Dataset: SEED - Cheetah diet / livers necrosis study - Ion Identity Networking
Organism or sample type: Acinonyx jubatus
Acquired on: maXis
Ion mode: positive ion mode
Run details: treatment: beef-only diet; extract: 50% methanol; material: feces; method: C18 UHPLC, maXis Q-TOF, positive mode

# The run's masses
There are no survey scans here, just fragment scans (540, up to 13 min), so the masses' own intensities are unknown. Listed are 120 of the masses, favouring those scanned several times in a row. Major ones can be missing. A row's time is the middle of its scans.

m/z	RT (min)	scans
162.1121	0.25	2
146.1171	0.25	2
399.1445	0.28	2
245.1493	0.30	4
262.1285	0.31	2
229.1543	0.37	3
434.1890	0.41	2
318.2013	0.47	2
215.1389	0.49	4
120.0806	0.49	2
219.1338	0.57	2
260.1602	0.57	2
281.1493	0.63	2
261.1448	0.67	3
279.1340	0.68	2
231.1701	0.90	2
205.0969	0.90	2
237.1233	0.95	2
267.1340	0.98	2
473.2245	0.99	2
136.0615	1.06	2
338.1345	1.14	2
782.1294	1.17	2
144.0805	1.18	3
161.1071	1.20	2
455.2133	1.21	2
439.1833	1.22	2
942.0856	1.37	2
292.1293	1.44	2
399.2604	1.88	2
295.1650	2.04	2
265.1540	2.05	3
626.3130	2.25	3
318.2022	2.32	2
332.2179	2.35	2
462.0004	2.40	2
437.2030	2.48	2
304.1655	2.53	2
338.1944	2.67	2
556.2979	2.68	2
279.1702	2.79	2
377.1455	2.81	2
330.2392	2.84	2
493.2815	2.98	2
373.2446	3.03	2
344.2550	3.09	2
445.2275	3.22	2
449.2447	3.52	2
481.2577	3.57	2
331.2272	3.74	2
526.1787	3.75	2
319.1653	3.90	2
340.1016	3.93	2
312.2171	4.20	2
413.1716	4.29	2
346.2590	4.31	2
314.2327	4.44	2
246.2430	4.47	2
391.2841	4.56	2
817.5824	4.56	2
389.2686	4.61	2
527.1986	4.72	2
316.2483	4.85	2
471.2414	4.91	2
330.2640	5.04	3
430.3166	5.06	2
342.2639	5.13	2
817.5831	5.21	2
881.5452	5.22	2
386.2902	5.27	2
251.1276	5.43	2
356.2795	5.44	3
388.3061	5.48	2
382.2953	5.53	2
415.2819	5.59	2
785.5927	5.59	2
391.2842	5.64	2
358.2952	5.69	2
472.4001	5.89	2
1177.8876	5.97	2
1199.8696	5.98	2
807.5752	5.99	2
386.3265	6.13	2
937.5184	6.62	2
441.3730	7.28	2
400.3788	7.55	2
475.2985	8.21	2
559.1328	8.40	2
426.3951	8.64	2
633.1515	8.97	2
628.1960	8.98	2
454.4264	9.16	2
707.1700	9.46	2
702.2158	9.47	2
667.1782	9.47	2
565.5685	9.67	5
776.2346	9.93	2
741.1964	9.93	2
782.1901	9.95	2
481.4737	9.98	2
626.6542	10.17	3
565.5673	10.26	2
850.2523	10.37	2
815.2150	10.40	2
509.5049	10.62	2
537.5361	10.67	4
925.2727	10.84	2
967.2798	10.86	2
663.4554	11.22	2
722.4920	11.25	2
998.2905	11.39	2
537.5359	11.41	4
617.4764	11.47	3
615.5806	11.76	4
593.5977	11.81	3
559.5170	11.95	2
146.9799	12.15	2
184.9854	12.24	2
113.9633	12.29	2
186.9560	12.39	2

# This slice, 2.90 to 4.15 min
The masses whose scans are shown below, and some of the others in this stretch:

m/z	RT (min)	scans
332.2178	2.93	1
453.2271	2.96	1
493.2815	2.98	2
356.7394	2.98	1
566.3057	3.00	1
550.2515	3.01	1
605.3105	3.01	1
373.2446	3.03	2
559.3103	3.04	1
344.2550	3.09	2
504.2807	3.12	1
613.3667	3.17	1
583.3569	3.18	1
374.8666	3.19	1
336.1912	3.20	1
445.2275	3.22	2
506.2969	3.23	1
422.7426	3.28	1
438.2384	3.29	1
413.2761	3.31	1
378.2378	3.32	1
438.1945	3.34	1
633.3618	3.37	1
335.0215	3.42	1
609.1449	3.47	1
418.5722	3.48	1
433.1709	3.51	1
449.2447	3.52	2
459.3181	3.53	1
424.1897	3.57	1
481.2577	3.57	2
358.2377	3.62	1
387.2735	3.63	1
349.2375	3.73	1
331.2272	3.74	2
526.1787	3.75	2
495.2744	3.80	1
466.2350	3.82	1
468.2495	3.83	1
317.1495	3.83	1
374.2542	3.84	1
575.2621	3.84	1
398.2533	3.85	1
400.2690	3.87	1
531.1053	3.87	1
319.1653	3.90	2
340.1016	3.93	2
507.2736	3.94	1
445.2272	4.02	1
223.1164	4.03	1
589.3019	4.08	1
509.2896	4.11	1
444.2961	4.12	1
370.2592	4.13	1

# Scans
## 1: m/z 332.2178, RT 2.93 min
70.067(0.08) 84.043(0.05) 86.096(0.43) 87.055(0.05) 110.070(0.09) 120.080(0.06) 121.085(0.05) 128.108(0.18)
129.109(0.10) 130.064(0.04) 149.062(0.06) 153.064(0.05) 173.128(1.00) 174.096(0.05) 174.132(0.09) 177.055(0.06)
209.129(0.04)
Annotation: Likely formula C15H29N3O5 ([M+H]+, ion C15H30N3O5+). A better scan would help confirm this. (p = 0.91).
Ranked candidates for C15H29N3O5 [M+H]+: Thr-Val-Ile, CCC(C)C(NC(=O)C(NC(=O)C(N)C(C)O)C(C)C)C(=O)O 0.08 | Thr-Val-Leu, CC(C)CC(NC(=O)C(NC(=O)C(N)C(C)O)C(C)C)C(=O)O 0.04 | none of these 0.88
Peaks: 86.096 C5H12N+ | 87.055 C3H7N2O+ | 120.080 C8H10N+ | 121.085 C5H13O3+ | 128.108 C7H14NO+ | 173.128 C8H17N2O2+ | 177.055 C10H9O3+

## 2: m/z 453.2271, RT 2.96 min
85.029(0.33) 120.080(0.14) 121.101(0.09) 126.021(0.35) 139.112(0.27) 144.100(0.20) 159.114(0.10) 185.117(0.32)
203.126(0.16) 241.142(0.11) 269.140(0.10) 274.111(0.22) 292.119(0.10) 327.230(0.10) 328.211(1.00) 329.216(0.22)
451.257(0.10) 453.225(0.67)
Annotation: Likely formula C19H36N2O8S ([M+H]+, ion C19H37N2O8S+). (p = 0.87).
Ranked candidates for C19H36N2O8S [M+H]+: C[N+](C)(C)CC(CC(=O)[O-])OC(=O)CCCCCCCCC(=O)NCCS(=O)(=O)O (in silico) 0.21 | none of these 0.79
Peaks: 120.080 C8H10N+ | 121.101 C9H13+ | 126.021 C2H8NO3S+ | 139.112 C9H15O+ | 185.117 C10H17O3+ | 269.140 C11H25O5S+ | 274.111 C12H20NO4S+ | 328.211 C17H30NO5+

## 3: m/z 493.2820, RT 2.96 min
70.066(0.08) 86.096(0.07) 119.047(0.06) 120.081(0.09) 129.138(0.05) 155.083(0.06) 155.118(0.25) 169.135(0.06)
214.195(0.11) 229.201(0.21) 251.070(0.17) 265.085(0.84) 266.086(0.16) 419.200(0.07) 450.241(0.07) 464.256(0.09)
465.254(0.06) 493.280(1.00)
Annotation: Likely formula C28H36N4O4 ([M+H]+, ion C28H37N4O4+). (p = 0.89).
Ranked candidates for C28H36N4O4 [M+H]+: O=C1C2c3cc(ccc3OC2c2ccc(O)cc2)C2CC(O)=NCCCN1CCCCNCCCN2 0.27 | O=C1CC2NCCCNCCCCN(CCCN1)C(=O)C=Cc1ccc(O)c(c1)Oc1ccc2cc1 0.15 | O=C1CC2NCCCNCCCCN(CCCN1)C(=O)C1c3c(cccc32)OC1c1ccc(O)cc1 0.14 | none of these 0.44
Peaks: 70.066 C4H8N+ | 86.096 C5H12N+ | 120.081 C8H10N+ | 129.138 C7H17N2+ | 155.118 C8H15N2O+ | 229.201 C11H25N4O+ | 251.070 C16H11O3+ | 265.085 C17H13O3+ | 493.280 precursor

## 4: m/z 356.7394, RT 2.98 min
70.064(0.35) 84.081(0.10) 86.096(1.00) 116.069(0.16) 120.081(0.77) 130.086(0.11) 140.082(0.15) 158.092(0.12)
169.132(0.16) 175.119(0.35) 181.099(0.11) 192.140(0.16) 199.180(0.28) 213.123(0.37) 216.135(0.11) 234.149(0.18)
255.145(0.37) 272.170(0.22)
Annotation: By mass alone: 130.086 C6H12NO2+, 120.081 C8H10N+, 86.096 C5H12N+, 84.081 C5H10N+. Often a marker: 120.081 (phenylalanine immonium), 86.096 (leucine or isoleucine immonium); isomers are possible. Formula: undetermined. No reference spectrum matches.

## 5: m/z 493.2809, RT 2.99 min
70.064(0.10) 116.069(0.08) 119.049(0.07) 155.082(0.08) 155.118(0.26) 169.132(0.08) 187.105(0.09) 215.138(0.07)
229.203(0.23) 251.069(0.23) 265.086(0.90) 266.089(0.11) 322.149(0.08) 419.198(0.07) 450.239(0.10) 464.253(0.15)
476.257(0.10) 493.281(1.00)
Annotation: Likely formula C28H36N4O4 ([M+H]+, ion C28H37N4O4+). (p = 0.89).
Ranked candidates for C28H36N4O4 [M+H]+: O=C1C2c3cc(ccc3OC2c2ccc(O)cc2)C2CC(O)=NCCCN1CCCCNCCCN2 0.27 | O=C1CC2NCCCNCCCCN(CCCN1)C(=O)C=Cc1ccc(O)c(c1)Oc1ccc2cc1 0.15 | O=C1CC2NCCCNCCCCN(CCCN1)C(=O)C1c3c(cccc32)OC1c1ccc(O)cc1 0.14 | none of these 0.44
Peaks: 70.064 C4H8N+ | 119.049 C8H7O+ | 155.082 C7H11N2O2+ | 155.118 C8H15N2O+ | 169.132 C9H17N2O+ | 215.138 C10H19N2O3+ | 251.069 C16H11O3+ | 265.086 C17H13O3+ | 450.239 C26H32N3O4+ (loss of C2H5N) | 464.253 C27H34N3O4+ (loss of CH3N) | 493.281 precursor

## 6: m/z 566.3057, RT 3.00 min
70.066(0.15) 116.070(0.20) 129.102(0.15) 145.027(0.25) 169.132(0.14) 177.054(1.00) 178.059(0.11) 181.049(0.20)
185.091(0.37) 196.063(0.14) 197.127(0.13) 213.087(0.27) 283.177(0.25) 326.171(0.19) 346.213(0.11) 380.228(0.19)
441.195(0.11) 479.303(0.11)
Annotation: By mass alone: 129.102 C6H13N2O+, 116.070 C5H10NO2+, 70.066 C4H8N+. Often a marker: 70.066 (proline immonium); isomers are possible. Formula: undetermined. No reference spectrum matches.

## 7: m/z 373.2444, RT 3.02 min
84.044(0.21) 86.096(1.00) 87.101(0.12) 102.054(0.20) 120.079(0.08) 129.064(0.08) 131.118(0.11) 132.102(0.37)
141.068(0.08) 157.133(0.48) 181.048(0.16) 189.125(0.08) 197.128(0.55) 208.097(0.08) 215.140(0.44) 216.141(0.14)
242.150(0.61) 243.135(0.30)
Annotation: [M+H]+ of C17H32N4O5; a weak lead is Gln-Leu-Ile, CCC(C)C(NC(=O)C(CC(C)C)NC(=O)C(N)CCC(N)=O)C(=O)O or something close to it. (p = 0.51).
Peaks: 84.044 C4H6NO+ | 86.096 C5H12N+ | 131.118 C6H15N2O+ | 132.102 C6H14NO2+ | 157.133 C8H17N2O+ | 181.048 C9H9O4+ | 197.128 C10H17N2O2+ | 242.150 C11H20N3O3+

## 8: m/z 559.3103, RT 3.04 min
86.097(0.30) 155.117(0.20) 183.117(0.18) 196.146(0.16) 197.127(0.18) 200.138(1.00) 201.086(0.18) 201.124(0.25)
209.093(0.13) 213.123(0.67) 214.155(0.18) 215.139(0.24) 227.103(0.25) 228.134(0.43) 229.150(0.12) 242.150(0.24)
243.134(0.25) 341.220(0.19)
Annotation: Likely formula C24H42N6O9 ([M+H]+, ion C24H43N6O9+). (p = 0.86).
Peaks: 86.097 C5H12N+ | 155.117 C8H15N2O+ | 183.117 C14H15+ | 197.127 C8H15N5O+• | 200.138 C9H18N3O2+ | 201.086 C8H13N2O4+ | 213.123 C10H17N2O3+ | 214.155 C10H20N3O2+ | 215.139 C10H19N2O3+ | 227.103 C11H11N6+ | 228.134 C10H18N3O3+ | 242.150 C11H20N3O3+ | 341.220 C18H31NO5+•

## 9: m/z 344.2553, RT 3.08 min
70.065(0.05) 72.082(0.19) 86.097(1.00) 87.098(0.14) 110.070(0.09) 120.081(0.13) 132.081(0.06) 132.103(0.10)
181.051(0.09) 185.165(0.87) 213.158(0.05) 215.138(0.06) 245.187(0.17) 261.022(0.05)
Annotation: Likely formula C17H33N3O4 ([M+H]+, ion C17H34N3O4+). (p = 0.96).
Ranked candidates for C17H33N3O4 [M+H]+: Val-Ile-Ile, CCC(C)C(NC(=O)C(NC(=O)C(N)C(C)C)C(C)CC)C(=O)O 0.06 | Val-Ile-Leu, CCC(C)C(NC(=O)C(N)C(C)C)C(=O)NC(CC(C)C)C(=O)O 0.04 | Val-Leu-Ile, CCC(C)C(NC(=O)C(CC(C)C)NC(=O)C(N)C(C)C)C(=O)O 0.03 | none of these 0.87
Peaks: 70.065 C4H8N+ | 86.097 C5H12N+ | 120.081 C8H10N+ | 132.081 C9H10N+ | 185.165 C10H21N2O+ | 245.187 C12H25N2O3+ (loss of C5H9NO)

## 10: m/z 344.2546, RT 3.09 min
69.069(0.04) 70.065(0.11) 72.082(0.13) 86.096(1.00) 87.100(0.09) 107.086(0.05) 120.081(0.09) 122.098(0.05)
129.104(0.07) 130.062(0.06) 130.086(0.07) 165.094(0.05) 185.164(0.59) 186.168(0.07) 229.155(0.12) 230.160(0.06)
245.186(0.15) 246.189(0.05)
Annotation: Likely formula C17H33N3O4 ([M+H]+, ion C17H34N3O4+). (p = 0.93). Likely class: Polypeptides.
Ranked candidates for C17H33N3O4 [M+H]+: Val-Ile-Ile, CCC(C)C(NC(=O)C(NC(=O)C(N)C(C)C)C(C)CC)C(=O)O 0.06 | Val-Ile-Leu, CCC(C)C(NC(=O)C(N)C(C)C)C(=O)NC(CC(C)C)C(=O)O 0.04 | Val-Leu-Ile, CCC(C)C(NC(=O)C(CC(C)C)NC(=O)C(N)C(C)C)C(=O)O 0.03 | none of these 0.87
Peaks: 70.065 C4H8N+ | 86.096 C5H12N+ | 107.086 C8H11+ | 120.081 C8H10N+ | 130.062 C4H8N3O2+ | 130.086 C6H12NO2+ | 185.164 C10H21N2O+ | 229.155 C11H21N2O3+ | 245.186 C12H25N2O3+ (loss of C5H9NO)

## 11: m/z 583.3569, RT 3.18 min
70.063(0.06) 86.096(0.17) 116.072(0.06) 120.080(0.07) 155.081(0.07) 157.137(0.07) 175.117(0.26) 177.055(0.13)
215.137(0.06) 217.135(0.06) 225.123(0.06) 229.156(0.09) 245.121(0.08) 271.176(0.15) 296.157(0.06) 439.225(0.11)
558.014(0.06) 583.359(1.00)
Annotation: By mass alone: 155.081 C7H11N2O2+, 120.080 C8H10N+, 86.096 C5H12N+. Often a marker: 120.080 (phenylalanine immonium), 86.096 (leucine or isoleucine immonium); isomers are possible. Formula: undetermined. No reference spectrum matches.

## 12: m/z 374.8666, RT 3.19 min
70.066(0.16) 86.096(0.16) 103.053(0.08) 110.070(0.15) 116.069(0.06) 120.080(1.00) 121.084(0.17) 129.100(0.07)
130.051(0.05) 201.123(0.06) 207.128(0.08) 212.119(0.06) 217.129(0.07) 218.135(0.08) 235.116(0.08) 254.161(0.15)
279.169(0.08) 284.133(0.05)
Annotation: By mass alone: 120.080 C8H10N+, 86.096 C5H12N+. Often a marker: 120.080 (phenylalanine immonium), 86.096 (leucine or isoleucine immonium); isomers are possible. Formula: undetermined. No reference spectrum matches.

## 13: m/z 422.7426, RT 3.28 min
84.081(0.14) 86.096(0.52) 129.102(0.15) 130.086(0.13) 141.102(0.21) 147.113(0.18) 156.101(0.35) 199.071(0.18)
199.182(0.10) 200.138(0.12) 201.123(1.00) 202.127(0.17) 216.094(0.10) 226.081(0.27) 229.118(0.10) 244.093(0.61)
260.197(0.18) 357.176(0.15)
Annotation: By mass alone: 147.113 C6H15N2O2+, 141.102 C7H13N2O+, 130.086 C6H12NO2+, 129.102 C6H13N2O+, 86.096 C5H12N+. Often a marker: 86.096 (leucine or isoleucine immonium); isomers are possible. Formula: undetermined. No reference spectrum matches.

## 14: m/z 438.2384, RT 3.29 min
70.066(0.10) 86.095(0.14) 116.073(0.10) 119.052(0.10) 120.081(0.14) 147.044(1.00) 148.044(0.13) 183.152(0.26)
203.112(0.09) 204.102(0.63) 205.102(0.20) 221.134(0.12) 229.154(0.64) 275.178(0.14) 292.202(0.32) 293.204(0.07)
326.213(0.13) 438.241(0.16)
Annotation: Likely Dicoumaroyl Spermidine, O=C(C=Cc1ccc(O)cc1)NCCCCNCCCNC(=O)C=Cc1ccc(O)cc1 (C25H31N3O4, [M+H]+). (p = 0.70).
Ranked candidates for C25H31N3O4 [M+H]+: Dicoumaroyl Spermidine, O=C(C=Cc1ccc(O)cc1)NCCCCNCCCNC(=O)C=Cc1ccc(O)cc1 0.70 | O=C1CC(c2ccc(O)cc2)NCCCN(C(=O)C=Cc2ccc(O)cc2)CCCCN1 0.07 | none of these 0.23
Peaks: 86.095 C5H12N+ | 120.081 C8H10N+ | 147.044 C9H7O2+ coumaroyl acylium | 204.102 C12H14NO2+ | 229.154 C11H21N2O3+ | 275.178 C21H23+ | 292.202 C16H26N3O2+ | 438.241 precursor

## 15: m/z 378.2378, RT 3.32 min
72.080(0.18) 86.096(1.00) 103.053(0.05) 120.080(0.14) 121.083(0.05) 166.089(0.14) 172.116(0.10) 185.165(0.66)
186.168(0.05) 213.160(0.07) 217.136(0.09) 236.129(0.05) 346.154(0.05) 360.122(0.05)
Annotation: Likely formula C20H31N3O4 ([M+H]+, ion C20H32N3O4+). (p = 0.97). Likely class: Polypeptides.
Ranked candidates for C20H31N3O4 [M+H]+: Val-Leu-Phe, CC(C)CC(NC(=O)C(N)C(C)C)C(=O)NC(Cc1ccccc1)C(=O)O 0.19 | Val-Ile-Phe, CCC(C)C(NC(=O)C(N)C(C)C)C(=O)NC(Cc1ccccc1)C(=O)O 0.08 | none of these 0.73
Peaks: 72.080 C4H10N+ | 86.096 C5H12N+ | 120.080 C8H10N+ | 185.165 C10H21N2O+ | 213.160 C11H21N2O2+

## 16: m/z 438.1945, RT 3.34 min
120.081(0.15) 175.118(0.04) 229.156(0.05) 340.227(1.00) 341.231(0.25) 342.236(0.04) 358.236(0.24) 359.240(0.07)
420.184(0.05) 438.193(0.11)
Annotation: Tentative composition C22H32NO6S+. (p = 0.67).
Peaks: 120.081 C8H10N+ | 340.227 C22H30NO2+ (loss of H2O4S) | 358.236 C22H32NO3+ (loss of SO3) | 420.184 C22H30NO5S+ (loss of H2O) | 438.193 precursor

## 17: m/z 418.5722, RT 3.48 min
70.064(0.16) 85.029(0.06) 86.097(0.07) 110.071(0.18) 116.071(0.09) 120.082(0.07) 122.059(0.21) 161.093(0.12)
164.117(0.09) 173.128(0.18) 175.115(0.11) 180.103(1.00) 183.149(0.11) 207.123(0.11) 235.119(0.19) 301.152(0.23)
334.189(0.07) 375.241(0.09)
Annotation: By mass alone: 164.117 C9H14N3+, 116.071 C5H10NO2+, 110.071 C5H8N3+, 86.097 C5H12N+. Often a marker: 110.071 (histidine immonium); isomers are possible. Formula: undetermined. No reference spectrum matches.

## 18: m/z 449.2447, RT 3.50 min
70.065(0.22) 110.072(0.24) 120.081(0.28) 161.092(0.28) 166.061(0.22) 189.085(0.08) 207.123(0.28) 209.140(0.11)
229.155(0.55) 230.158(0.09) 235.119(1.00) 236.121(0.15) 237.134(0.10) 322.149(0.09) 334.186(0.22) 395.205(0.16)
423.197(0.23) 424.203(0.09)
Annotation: Reads as magnesium adduct ion (MgC17H37N4O8+). (p = 0.81)

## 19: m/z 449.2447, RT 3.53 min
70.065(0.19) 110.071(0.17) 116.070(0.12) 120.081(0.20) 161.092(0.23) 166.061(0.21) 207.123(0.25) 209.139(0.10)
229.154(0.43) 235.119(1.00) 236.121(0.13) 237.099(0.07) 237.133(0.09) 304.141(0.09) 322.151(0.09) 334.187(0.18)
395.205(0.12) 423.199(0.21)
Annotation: Reads as magnesium adduct ion (MgC17H37N4O8+). (p = 0.81)

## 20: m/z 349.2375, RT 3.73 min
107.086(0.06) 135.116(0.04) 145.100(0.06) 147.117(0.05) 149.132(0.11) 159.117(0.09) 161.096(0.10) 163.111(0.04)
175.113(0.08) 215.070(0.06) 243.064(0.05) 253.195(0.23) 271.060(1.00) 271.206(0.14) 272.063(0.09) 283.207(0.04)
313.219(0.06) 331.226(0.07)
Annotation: Likely formula C21H32O4 ([M+H]+, ion C21H33O4+). Much of the strong signal is not assigned to this ion.

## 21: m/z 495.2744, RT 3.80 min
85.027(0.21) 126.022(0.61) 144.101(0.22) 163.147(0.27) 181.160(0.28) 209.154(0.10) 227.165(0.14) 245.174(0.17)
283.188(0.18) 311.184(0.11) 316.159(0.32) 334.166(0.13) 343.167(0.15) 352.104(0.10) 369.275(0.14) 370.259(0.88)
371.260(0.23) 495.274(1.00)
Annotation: Likely formula C22H42N2O8S ([M+H]+, ion C22H43N2O8S+). (p = 0.86).
Ranked candidates for C22H42N2O8S [M+H]+: C[N+](C)(C)CC(CC(=O)[O-])OC(=O)CCCCCCCCCCCC(=O)NCCS(=O)(=O)O (in silico) 0.21 | none of these 0.79
Peaks: 85.027 C4H5O2+ | 126.022 C2H8NO3S+ | 144.101 C7H14NO2+ | 163.147 C12H19+ | 227.165 C13H23O3+ | 245.174 C13H25O4+ | 311.184 C17H27O5+ | 352.104 C13H22NO8S+ | 369.275 C20H37N2O4+ | 370.259 C20H36NO5+ | 495.274 precursor

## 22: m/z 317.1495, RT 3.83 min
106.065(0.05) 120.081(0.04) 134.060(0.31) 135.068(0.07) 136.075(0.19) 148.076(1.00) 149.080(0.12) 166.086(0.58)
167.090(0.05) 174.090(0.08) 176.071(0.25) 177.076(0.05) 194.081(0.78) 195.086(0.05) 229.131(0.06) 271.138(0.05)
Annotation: Likely formula C17H20N2O4 ([M+H]+, ion C17H21N2O4+). (p = 0.86).
Ranked candidates for C17H20N2O4 [M+H]+: Cc1c(C=O)[nH]c(Cc2[nH]c(C=O)c(C)c2CCC(=O)O)c1C (in silico) 0.13 | Cc1c(C=O)[nH]c(Cc2[nH]c(C=O)c(CCC(=O)O)c2C)c1C (in silico) 0.03 | none of these 0.84
Peaks: 106.065 C7H8N+ | 120.081 C8H10N+ | 134.060 C8H8NO+ | 136.075 C8H10NO+ | 148.076 C9H10NO+ | 166.086 C9H12NO2+ | 176.071 C10H10NO2+ | 194.081 C10H12NO3+

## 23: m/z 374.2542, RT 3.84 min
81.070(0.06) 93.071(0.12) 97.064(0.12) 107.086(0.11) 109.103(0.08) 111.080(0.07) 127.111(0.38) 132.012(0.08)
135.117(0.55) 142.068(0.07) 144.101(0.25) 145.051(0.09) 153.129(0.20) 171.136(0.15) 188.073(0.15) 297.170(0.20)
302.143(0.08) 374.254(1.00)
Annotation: Likely formula C19H35NO6 ([M+H]+, ion C19H36NO6+). (p = 0.77).
Ranked candidates for C19H35NO6 [M+H]+: CCCCCC(O)C1CCC(CC(=O)OC(CC(=O)[O-])C[N+](C)(C)C)O1 (in silico) 0.12 | none of these 0.88
Peaks: 81.070 C6H9+ | 93.071 C7H9+ | 97.064 C6H9O+ | 107.086 C8H11+ | 111.080 C7H11O+ | 127.111 C8H15O+ | 135.117 C10H15+ | 144.101 C7H14NO2+ | 297.170 C16H25O5+ | 374.254 precursor

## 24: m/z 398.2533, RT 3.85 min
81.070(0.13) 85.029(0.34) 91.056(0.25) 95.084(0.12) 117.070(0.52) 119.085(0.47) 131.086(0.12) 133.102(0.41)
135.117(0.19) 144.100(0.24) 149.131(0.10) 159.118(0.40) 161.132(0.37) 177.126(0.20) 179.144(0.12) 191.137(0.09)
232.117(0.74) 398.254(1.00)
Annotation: By mass alone: 161.132 C12H17+, 133.102 C10H13+, 119.085 C9H11+, 117.070 C9H9+, 85.029 C4H5O2+, 81.070 C6H9+. Formula: undetermined. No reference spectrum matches.

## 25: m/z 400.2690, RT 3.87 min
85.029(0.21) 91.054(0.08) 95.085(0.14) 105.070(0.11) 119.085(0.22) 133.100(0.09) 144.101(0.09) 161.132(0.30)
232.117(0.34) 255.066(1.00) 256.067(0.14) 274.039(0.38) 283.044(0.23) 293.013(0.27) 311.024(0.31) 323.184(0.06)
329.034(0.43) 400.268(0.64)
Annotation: Ion formula C21H38NO6+; adduct and structure open. A better scan would help confirm this. Much of the strong signal is not assigned to this ion.

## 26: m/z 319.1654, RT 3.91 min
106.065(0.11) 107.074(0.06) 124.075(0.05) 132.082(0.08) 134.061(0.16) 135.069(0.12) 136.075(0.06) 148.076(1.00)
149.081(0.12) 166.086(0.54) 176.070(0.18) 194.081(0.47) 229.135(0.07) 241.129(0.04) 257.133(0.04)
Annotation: Likely formula C17H22N2O4 ([M+H]+, ion C17H23N2O4+). (p = 0.87).
Peaks: 106.065 C7H8N+ | 124.075 C7H10NO+ | 136.075 C8H10NO+ | 148.076 C9H10NO+ | 166.086 C9H12NO2+ | 176.070 C10H10NO2+ | 194.081 C10H12NO3+

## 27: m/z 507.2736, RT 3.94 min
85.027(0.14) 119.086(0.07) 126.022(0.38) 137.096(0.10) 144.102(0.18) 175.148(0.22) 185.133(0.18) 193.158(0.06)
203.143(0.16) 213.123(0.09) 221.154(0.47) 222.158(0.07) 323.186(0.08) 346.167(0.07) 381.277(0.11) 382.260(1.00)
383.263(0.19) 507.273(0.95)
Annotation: Tentative composition C23H43N2O8S+. (p = 0.51).
Peaks: 85.027 C4H5O2+ | 119.086 C9H11+ | 126.022 C2H8NO3S+ | 137.096 C9H13O+ | 144.102 C7H14NO2+ | 175.148 C13H19+ | 185.133 C14H17+ | 193.158 C13H21O+ | 203.143 C14H19O+ | 213.123 C10H17N2O3+ | 323.186 C18H27O5+ | 346.167 C16H28NO5S+ | 382.260 C21H36NO5+ | 507.273 precursor

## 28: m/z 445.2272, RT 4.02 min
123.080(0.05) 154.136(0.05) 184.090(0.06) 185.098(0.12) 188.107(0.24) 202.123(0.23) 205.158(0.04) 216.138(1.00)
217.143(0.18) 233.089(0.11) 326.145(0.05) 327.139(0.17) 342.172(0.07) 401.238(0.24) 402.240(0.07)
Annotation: Precursor loses CO2 to 401.238. By mass alone: 123.080 C8H11O+. Formula: undetermined. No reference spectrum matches.

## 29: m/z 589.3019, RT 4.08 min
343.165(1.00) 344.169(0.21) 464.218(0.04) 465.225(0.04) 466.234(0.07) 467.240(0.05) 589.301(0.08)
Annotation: Tentatively C=CC1=C(C)C(CC2=NC(=Cc3[nH]c(CC4NC(=O)C(C)=C4CC)c(C)c3CCC(=O)O)C(CCC(=O)O)=C2C)NC1=O (C33H40N4O6, [M+H]+). (p = 0.55). Likely class: Tetrapyrroles and derivatives.
Ranked candidates for C33H40N4O6 [M+H]+: C=CC1=C(C)C(CC2=NC(=Cc3[nH]c(CC4NC(=O)C(C)=C4CC)c(C)c3CCC(=O)O)C(CCC(=O)O)=C2C)NC1=O 0.55 | none of these 0.45
Peaks: 343.165 C19H23N2O4+ | 464.218 C26H30N3O5+ | 466.234 C26H32N3O5+ | 589.301 precursor

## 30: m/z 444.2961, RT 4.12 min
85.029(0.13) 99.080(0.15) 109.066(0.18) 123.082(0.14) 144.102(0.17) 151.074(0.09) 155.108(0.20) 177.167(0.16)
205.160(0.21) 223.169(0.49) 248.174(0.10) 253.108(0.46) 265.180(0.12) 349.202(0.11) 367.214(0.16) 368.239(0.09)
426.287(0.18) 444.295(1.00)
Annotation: By mass alone: 144.102 C7H14NO2+, 99.080 C6H11O+, 85.029 C4H5O2+. Formula: undetermined. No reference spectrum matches.

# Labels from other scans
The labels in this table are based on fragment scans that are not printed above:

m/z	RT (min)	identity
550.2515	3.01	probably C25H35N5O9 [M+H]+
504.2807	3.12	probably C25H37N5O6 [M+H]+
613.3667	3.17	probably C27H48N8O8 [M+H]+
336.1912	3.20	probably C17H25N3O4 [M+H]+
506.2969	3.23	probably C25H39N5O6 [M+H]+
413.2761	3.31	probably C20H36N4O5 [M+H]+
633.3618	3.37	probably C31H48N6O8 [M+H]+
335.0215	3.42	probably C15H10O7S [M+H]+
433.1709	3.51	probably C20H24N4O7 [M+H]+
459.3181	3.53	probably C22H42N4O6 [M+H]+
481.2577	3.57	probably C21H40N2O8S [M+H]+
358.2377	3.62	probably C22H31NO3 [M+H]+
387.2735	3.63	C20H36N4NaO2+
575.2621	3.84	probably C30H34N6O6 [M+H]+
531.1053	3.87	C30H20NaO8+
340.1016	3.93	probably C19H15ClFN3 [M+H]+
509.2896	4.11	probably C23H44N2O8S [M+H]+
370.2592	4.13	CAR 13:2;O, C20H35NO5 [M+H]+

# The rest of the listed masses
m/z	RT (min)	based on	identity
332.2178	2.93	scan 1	probably C15H29N3O5 [M+H]+
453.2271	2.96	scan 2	probably C19H36N2O8S [M+H]+
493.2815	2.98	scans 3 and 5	probably C28H36N4O4 [M+H]+
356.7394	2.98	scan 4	not assigned
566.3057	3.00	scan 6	not assigned
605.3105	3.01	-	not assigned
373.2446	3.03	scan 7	tentatively Gln-Leu-Ile or an isomer, C17H32N4O5 [M+H]+
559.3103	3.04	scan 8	probably C24H42N6O9 [M+H]+
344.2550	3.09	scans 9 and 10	probably C17H33N3O4 [M+H]+
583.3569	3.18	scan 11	not assigned
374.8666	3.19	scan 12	not assigned
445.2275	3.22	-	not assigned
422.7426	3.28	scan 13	not assigned
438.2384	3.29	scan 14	likely Dicoumaroyl Spermidine, C25H31N3O4 [M+H]+
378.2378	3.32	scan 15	probably C20H31N3O4 [M+H]+
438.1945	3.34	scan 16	tentatively C22H32NO6S+
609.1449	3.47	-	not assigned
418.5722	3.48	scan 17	not assigned
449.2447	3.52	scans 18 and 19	probably a magnesium adduct ion
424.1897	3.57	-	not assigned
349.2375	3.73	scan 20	probably C21H32O4 [M+H]+ (the spectrum may be mixed)
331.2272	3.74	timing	probably [M+H-H2O]+ of the molecule that gives 349.2375 (C21H32O4)
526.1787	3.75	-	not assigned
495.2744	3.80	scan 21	probably C22H42N2O8S [M+H]+
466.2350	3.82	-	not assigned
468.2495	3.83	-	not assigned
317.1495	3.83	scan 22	probably C17H20N2O4 [M+H]+
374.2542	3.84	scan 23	probably C19H35NO6 [M+H]+
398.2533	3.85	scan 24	not assigned
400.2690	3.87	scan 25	probably C21H38NO6+ (the spectrum may be mixed)
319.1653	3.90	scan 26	probably C17H22N2O4 [M+H]+
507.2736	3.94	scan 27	tentatively C23H43N2O8S+
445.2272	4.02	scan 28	not assigned
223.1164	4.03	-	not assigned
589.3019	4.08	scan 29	tentatively C=CC1=C(C)C(CC2=NC(=Cc3[nH]c(CC4NC(=O)C(C)=C4CC)c(C)c3CCC(=O)O)C(CCC(=O)O)=C2C)NC1=O, C33H40N4O6 [M+H]+
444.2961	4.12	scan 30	not assigned

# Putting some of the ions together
- At 3.73 min, 2 masses probably come from one molecule, C21H32O4: 349.2375 [M+H]+ and 331.2272 [M+H-H2O]+.